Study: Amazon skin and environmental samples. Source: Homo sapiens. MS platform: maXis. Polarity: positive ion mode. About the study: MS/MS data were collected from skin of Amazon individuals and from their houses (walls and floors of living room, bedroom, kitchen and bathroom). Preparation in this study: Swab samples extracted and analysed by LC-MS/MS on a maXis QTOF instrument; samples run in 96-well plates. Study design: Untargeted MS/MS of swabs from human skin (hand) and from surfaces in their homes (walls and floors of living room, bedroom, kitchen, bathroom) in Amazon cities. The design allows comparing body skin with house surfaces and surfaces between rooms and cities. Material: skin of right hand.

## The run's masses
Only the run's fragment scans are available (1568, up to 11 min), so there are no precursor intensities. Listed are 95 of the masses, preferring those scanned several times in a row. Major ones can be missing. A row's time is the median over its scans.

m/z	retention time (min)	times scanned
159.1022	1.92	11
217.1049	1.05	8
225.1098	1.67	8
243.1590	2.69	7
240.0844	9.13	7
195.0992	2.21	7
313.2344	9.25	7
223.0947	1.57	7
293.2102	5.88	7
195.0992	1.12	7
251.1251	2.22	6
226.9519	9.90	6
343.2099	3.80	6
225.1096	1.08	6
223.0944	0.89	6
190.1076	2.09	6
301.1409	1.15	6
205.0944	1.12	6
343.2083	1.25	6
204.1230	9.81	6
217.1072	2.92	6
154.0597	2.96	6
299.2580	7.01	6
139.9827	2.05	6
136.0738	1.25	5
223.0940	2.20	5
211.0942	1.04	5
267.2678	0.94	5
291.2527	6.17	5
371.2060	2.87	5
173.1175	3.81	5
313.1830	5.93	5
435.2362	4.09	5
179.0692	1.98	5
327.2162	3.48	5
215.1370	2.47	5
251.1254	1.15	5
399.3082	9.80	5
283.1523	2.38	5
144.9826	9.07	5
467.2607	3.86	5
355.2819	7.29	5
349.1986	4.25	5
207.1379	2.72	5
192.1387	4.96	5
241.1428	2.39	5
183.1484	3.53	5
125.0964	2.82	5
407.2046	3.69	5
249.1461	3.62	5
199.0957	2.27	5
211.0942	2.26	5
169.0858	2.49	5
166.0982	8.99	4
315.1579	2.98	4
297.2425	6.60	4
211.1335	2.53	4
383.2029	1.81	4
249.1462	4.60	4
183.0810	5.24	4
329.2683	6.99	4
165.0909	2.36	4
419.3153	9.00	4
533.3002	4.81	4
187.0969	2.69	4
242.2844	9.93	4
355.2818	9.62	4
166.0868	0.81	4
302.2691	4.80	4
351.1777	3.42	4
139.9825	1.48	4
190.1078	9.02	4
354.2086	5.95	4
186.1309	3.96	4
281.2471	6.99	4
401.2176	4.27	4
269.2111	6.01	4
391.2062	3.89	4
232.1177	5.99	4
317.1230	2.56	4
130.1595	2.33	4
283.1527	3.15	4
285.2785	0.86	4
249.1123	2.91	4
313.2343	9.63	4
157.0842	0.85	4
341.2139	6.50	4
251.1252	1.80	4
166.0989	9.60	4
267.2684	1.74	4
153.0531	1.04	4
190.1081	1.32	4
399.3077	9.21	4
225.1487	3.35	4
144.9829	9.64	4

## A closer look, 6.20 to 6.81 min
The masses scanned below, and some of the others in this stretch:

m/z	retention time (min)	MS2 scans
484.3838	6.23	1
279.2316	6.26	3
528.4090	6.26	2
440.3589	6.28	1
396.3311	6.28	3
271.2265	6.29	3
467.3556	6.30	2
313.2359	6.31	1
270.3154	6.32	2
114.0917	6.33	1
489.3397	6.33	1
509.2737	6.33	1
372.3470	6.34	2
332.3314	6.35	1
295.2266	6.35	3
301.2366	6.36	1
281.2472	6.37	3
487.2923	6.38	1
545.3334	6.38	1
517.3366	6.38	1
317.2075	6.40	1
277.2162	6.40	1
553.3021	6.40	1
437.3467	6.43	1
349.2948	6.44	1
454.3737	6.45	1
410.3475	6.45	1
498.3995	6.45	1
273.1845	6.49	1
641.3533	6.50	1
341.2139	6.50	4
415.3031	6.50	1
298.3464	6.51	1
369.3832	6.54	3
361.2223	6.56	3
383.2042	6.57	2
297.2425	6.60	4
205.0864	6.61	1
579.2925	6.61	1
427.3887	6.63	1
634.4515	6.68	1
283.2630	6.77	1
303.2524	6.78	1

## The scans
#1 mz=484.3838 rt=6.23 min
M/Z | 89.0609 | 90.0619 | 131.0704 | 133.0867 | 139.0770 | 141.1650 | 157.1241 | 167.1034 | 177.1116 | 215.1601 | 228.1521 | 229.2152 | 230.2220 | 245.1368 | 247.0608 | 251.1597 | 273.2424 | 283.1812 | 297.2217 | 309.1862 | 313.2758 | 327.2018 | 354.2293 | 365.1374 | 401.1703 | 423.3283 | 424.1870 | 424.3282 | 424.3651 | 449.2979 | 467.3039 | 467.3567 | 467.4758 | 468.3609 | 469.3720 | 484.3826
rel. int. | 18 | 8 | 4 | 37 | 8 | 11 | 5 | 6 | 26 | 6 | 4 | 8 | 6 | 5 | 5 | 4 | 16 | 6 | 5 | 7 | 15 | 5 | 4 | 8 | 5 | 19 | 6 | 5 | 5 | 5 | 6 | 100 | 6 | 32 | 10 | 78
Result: Mass differences fit NH3 to 467.3567. Best ion formula, uncertain: C24H54NO8+. Another ion of the same compound would help confirm this.

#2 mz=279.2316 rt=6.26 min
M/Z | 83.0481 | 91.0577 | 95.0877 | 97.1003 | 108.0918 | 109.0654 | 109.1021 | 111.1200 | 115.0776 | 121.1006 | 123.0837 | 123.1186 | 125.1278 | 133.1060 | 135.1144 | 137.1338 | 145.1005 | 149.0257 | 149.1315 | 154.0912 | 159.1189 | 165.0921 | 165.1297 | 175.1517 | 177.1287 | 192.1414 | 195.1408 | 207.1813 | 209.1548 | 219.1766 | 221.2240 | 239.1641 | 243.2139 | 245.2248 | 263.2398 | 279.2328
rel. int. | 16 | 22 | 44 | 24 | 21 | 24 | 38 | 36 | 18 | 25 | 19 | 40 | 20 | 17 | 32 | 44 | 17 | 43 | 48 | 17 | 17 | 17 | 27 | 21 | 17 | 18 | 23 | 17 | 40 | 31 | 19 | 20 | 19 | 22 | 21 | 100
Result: Ion formula C18H31O2+; adduct and structure open. This scan alone may not settle the call. Much of the strong signal is not assigned to this ion.

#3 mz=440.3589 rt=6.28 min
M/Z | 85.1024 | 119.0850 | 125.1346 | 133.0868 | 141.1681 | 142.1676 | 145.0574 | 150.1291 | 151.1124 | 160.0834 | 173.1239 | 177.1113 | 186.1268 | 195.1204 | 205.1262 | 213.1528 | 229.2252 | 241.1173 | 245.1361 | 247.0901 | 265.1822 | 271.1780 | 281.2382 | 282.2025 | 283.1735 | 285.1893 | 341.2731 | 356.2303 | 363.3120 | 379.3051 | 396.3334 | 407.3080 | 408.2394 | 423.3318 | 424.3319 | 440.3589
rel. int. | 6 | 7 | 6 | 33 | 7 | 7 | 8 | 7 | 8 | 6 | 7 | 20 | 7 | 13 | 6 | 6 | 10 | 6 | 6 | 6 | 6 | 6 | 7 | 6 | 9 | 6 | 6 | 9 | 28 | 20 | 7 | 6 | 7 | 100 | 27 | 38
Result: Mass differences fit NH3 to 423.3318. Tentatively CCCCCCCCCCOCCOCCOCCOCCOCCOCCO or a related isomer (C22H46O7, [M+NH4]+). Likely class: Organooxygen compounds. This scan alone may not settle the call.

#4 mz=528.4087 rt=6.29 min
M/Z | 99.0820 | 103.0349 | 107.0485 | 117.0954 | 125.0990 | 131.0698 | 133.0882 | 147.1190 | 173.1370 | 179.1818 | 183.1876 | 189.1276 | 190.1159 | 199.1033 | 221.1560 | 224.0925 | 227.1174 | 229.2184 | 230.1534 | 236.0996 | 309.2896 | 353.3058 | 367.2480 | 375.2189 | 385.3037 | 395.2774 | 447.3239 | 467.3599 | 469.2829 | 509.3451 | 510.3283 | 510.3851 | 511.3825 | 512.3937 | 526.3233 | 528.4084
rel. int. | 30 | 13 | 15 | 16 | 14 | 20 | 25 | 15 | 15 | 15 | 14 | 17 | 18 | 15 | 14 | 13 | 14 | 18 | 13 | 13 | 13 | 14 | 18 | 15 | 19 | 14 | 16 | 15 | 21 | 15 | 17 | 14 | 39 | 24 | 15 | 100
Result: Mass differences fit NH3 to 511.3825. Best ion formula, uncertain: C26H58NO9+. This scan alone may not settle the call.

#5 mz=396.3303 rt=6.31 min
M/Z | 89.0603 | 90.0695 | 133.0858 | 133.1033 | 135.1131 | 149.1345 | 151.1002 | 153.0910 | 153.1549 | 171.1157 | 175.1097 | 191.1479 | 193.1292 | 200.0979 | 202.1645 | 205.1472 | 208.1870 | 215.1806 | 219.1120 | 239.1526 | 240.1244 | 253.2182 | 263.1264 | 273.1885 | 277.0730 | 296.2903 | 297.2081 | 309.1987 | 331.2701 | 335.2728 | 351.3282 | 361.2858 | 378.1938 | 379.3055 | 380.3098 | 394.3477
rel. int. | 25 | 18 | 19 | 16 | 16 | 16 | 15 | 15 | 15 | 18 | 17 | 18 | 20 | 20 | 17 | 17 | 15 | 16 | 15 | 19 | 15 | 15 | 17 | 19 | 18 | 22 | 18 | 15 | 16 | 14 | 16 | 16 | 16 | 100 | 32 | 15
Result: Best ion formula, uncertain: C20H46NO6+. This scan alone may not settle the call. Much of the strong signal is not assigned to this ion.

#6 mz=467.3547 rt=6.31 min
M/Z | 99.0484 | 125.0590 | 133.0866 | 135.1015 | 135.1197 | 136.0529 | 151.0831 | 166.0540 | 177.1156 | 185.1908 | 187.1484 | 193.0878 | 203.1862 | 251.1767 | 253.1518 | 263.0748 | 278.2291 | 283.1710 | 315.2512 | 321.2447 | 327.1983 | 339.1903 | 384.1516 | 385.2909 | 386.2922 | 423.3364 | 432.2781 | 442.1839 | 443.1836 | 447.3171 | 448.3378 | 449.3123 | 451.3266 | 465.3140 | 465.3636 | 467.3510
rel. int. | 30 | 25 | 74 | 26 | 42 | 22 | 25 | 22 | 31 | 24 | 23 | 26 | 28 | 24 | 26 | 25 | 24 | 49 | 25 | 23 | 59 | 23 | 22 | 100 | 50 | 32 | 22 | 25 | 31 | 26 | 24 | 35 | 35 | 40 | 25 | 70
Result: Fragments with one fitting formula: 135.1015 C6H15O3+, 133.0866 C6H13O3+. Possible markers: 133.0866 (polyethylene glycol unit). Formula: undetermined. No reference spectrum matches.

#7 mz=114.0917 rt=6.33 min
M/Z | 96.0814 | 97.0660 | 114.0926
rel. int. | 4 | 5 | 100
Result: Mass differences fit NH3 to 97.0660, H2O to 96.0814. Ion formula C6H12NO+; adduct and structure open. This scan alone may not settle the call.

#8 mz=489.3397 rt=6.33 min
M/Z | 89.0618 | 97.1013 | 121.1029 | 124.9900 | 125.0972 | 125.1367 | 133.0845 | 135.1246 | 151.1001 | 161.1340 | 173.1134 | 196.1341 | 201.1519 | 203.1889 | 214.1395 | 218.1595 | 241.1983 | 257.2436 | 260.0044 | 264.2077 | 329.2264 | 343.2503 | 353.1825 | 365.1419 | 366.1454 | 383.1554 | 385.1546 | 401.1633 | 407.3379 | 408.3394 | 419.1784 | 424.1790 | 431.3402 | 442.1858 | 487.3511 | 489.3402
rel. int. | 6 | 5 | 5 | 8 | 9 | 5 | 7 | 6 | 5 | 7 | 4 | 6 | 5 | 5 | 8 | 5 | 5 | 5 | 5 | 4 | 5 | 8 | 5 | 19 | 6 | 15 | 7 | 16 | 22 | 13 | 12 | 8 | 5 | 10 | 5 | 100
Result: Best ion formula, uncertain: C24H50NaO8+. Another ion of the same compound would help confirm this.

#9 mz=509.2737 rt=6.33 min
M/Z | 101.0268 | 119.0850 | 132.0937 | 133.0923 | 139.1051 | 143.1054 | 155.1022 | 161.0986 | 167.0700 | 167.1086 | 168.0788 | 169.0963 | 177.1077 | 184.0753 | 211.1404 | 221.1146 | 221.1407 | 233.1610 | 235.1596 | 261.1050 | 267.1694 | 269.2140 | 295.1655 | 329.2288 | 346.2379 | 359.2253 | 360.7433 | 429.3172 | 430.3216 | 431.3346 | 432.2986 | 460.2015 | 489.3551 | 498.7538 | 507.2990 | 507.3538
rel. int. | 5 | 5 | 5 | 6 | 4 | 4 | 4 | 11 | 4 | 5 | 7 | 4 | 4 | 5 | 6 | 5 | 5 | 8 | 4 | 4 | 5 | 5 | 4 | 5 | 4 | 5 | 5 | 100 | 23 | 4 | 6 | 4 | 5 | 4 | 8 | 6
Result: Mass differences fit SO3 to 429.3172. Fragments with one fitting formula: 119.0850 C9H11+. Formula: undetermined. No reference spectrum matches.

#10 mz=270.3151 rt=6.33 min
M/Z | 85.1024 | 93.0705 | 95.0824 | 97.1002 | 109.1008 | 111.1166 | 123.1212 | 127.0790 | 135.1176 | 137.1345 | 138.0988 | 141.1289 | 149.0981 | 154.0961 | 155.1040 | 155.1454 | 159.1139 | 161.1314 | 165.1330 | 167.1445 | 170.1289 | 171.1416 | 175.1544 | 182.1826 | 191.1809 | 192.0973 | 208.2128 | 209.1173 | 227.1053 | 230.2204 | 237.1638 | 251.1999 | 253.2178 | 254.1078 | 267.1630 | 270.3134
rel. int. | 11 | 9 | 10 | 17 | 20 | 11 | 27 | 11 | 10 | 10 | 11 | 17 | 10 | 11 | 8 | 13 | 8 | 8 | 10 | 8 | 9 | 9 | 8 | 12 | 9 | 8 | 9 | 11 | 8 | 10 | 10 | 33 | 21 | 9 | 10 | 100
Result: Formula: undetermined. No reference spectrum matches.

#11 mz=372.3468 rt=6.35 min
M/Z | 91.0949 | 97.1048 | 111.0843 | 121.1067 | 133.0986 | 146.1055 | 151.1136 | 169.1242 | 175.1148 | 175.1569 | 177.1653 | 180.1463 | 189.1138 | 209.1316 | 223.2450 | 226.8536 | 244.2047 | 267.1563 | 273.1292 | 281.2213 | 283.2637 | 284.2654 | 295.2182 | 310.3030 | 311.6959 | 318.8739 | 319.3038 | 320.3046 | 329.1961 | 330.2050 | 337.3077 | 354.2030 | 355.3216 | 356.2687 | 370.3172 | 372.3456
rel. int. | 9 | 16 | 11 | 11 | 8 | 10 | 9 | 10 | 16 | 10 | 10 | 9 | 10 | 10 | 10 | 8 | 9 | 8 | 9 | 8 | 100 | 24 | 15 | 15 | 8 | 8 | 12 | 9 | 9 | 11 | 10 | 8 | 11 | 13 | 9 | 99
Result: Mass differences fit H2O + NH3 to 337.3077. Best ion formula, uncertain: C22H46NO3+.

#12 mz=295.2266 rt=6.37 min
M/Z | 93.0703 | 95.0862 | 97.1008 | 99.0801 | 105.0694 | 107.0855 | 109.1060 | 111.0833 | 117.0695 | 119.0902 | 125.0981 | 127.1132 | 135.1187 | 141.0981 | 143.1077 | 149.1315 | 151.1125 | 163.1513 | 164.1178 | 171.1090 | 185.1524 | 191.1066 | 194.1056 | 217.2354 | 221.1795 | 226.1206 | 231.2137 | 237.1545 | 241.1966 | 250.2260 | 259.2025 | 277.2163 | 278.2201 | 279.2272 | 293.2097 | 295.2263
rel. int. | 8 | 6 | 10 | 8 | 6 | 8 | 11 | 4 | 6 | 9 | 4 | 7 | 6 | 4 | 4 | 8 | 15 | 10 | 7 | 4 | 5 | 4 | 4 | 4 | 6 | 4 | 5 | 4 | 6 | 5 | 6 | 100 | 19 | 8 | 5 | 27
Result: Ion formula C18H31O3+; adduct and structure open.

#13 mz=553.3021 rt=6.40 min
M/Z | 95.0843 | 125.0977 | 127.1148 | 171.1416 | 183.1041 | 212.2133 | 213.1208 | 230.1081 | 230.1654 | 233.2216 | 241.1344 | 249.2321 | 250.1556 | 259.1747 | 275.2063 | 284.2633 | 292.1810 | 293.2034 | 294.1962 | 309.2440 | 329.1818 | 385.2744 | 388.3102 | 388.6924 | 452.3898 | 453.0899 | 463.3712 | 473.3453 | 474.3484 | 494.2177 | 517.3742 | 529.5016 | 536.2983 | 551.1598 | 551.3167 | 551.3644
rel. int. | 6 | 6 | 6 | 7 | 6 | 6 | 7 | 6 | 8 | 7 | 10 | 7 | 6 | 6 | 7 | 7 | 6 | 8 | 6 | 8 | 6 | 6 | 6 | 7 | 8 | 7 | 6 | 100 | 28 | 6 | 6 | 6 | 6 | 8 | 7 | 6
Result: Mass differences fit SO3 to 473.3453. Best ion formula, uncertain: C24H50NaO10S+. Another ion of the same compound would help confirm this.

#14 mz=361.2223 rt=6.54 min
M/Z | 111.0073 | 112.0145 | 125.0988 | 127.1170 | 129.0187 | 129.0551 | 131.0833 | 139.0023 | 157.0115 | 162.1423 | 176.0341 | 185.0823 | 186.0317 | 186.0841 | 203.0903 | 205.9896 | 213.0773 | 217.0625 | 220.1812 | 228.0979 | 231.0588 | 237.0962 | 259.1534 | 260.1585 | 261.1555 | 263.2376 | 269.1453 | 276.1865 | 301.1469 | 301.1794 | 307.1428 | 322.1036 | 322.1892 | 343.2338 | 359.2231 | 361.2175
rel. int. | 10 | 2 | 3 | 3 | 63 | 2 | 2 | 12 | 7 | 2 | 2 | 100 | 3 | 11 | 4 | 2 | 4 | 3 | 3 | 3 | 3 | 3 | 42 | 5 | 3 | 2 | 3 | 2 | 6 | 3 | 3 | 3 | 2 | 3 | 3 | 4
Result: Ion formula C18H33O7+; adduct and structure open. This scan alone may not settle the call.

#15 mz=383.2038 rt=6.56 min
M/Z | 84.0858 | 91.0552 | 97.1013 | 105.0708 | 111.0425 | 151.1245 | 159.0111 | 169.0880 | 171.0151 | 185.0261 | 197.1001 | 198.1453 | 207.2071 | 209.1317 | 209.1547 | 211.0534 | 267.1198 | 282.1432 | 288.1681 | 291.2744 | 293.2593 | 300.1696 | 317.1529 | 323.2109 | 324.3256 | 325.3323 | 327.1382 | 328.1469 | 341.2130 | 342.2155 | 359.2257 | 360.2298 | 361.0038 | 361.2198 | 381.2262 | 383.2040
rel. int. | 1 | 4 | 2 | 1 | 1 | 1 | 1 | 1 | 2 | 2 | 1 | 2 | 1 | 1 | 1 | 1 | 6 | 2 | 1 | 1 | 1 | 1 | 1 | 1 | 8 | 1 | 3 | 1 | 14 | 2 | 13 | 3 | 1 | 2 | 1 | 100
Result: Ion formula C18H32NaO7+; adduct and structure open. Another ion of the same compound would help confirm this.

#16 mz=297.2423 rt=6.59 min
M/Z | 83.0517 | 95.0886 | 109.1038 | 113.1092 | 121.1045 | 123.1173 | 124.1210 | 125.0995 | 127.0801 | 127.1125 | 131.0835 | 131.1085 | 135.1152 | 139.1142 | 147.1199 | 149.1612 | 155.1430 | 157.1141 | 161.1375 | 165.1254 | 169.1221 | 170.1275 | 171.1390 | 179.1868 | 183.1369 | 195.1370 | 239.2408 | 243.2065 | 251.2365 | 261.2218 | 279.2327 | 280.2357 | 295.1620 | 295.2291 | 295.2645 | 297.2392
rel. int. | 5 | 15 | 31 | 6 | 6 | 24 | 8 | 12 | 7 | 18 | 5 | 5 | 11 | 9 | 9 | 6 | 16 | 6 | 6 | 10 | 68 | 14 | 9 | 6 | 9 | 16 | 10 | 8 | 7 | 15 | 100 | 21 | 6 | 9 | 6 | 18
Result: Ion formula C18H33O3+; adduct and structure open.

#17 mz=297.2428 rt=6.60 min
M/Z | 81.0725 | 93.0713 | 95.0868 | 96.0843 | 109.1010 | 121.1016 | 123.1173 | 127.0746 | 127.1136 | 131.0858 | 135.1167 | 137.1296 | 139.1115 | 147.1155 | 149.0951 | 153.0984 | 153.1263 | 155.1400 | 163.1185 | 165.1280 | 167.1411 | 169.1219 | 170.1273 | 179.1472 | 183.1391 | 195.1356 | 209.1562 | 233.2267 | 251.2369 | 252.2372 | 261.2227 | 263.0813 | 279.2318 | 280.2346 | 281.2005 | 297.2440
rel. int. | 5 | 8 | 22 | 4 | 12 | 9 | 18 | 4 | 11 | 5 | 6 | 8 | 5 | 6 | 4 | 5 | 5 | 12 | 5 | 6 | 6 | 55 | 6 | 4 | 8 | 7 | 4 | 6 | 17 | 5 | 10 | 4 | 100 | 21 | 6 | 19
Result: Ion formula C18H33O3+; adduct and structure open.

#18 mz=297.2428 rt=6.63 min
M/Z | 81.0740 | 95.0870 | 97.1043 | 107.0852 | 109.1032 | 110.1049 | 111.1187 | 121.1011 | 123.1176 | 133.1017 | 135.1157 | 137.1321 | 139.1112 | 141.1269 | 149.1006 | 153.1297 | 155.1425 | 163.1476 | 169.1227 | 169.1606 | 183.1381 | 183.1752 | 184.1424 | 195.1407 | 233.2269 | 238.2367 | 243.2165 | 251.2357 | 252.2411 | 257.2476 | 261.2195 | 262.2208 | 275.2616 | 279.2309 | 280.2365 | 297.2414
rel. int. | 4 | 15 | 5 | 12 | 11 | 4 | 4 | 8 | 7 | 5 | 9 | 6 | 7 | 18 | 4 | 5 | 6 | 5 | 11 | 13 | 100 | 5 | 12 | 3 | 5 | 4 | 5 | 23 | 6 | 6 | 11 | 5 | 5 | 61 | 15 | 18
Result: Ion formula C18H33O3+; adduct and structure open.

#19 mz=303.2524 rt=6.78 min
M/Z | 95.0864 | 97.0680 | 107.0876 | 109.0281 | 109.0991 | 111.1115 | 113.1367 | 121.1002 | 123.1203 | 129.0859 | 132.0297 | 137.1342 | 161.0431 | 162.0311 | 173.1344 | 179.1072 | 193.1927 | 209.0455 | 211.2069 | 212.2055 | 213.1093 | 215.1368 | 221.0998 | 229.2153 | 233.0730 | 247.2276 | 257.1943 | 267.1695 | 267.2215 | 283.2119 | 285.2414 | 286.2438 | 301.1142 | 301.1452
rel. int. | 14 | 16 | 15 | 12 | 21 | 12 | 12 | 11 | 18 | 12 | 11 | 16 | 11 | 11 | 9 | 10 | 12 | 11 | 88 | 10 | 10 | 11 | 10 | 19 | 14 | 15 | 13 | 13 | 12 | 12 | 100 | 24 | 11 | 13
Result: Mass differences fit H2O to 285.2414. Probably MG 14:0, C17H34O4, as [M+H]+.

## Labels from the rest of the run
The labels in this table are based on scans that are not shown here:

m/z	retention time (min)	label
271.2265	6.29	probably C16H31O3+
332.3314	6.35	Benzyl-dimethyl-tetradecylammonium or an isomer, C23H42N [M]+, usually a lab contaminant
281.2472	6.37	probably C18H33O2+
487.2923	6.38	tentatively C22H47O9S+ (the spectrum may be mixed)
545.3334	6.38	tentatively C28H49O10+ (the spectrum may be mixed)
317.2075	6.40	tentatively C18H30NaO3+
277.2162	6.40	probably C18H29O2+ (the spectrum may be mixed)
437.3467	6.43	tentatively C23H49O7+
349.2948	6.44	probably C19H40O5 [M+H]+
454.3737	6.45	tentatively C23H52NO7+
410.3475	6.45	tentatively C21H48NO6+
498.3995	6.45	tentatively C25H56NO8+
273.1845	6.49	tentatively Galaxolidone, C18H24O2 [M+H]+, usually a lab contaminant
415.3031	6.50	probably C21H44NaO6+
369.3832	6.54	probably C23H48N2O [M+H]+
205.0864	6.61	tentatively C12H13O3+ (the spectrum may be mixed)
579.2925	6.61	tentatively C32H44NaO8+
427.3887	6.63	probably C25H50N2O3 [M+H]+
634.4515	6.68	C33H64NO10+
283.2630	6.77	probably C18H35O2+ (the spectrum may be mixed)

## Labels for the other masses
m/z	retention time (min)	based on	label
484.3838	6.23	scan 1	tentatively C24H54NO8+
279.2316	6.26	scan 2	probably C18H31O2+ (the spectrum may be mixed)
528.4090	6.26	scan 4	tentatively C26H58NO9+
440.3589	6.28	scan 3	tentatively CCCCCCCCCCOCCOCCOCCOCCOCCOCCO or an isomer, C22H46O7 [M+NH4]+, usually a lab contaminant
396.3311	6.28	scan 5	tentatively C20H46NO6+ (the spectrum may be mixed)
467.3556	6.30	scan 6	unassigned
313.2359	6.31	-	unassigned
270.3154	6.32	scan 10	unassigned
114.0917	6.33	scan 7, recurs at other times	probably C6H12NO+ (perhaps background, or a peak's tail)
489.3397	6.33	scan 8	tentatively C24H50NaO8+
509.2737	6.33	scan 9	unassigned
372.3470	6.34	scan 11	tentatively C22H46NO3+
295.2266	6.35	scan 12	C18H31O3+
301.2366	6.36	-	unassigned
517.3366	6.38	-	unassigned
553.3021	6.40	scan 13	tentatively C24H50NaO10S+
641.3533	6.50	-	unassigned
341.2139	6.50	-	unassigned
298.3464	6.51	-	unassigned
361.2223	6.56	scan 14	probably C18H33O7+
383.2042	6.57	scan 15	probably C18H32NaO7+
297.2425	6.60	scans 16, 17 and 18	C18H33O3+
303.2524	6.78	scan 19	likely MG 14:0, C17H34O4 [M+H]+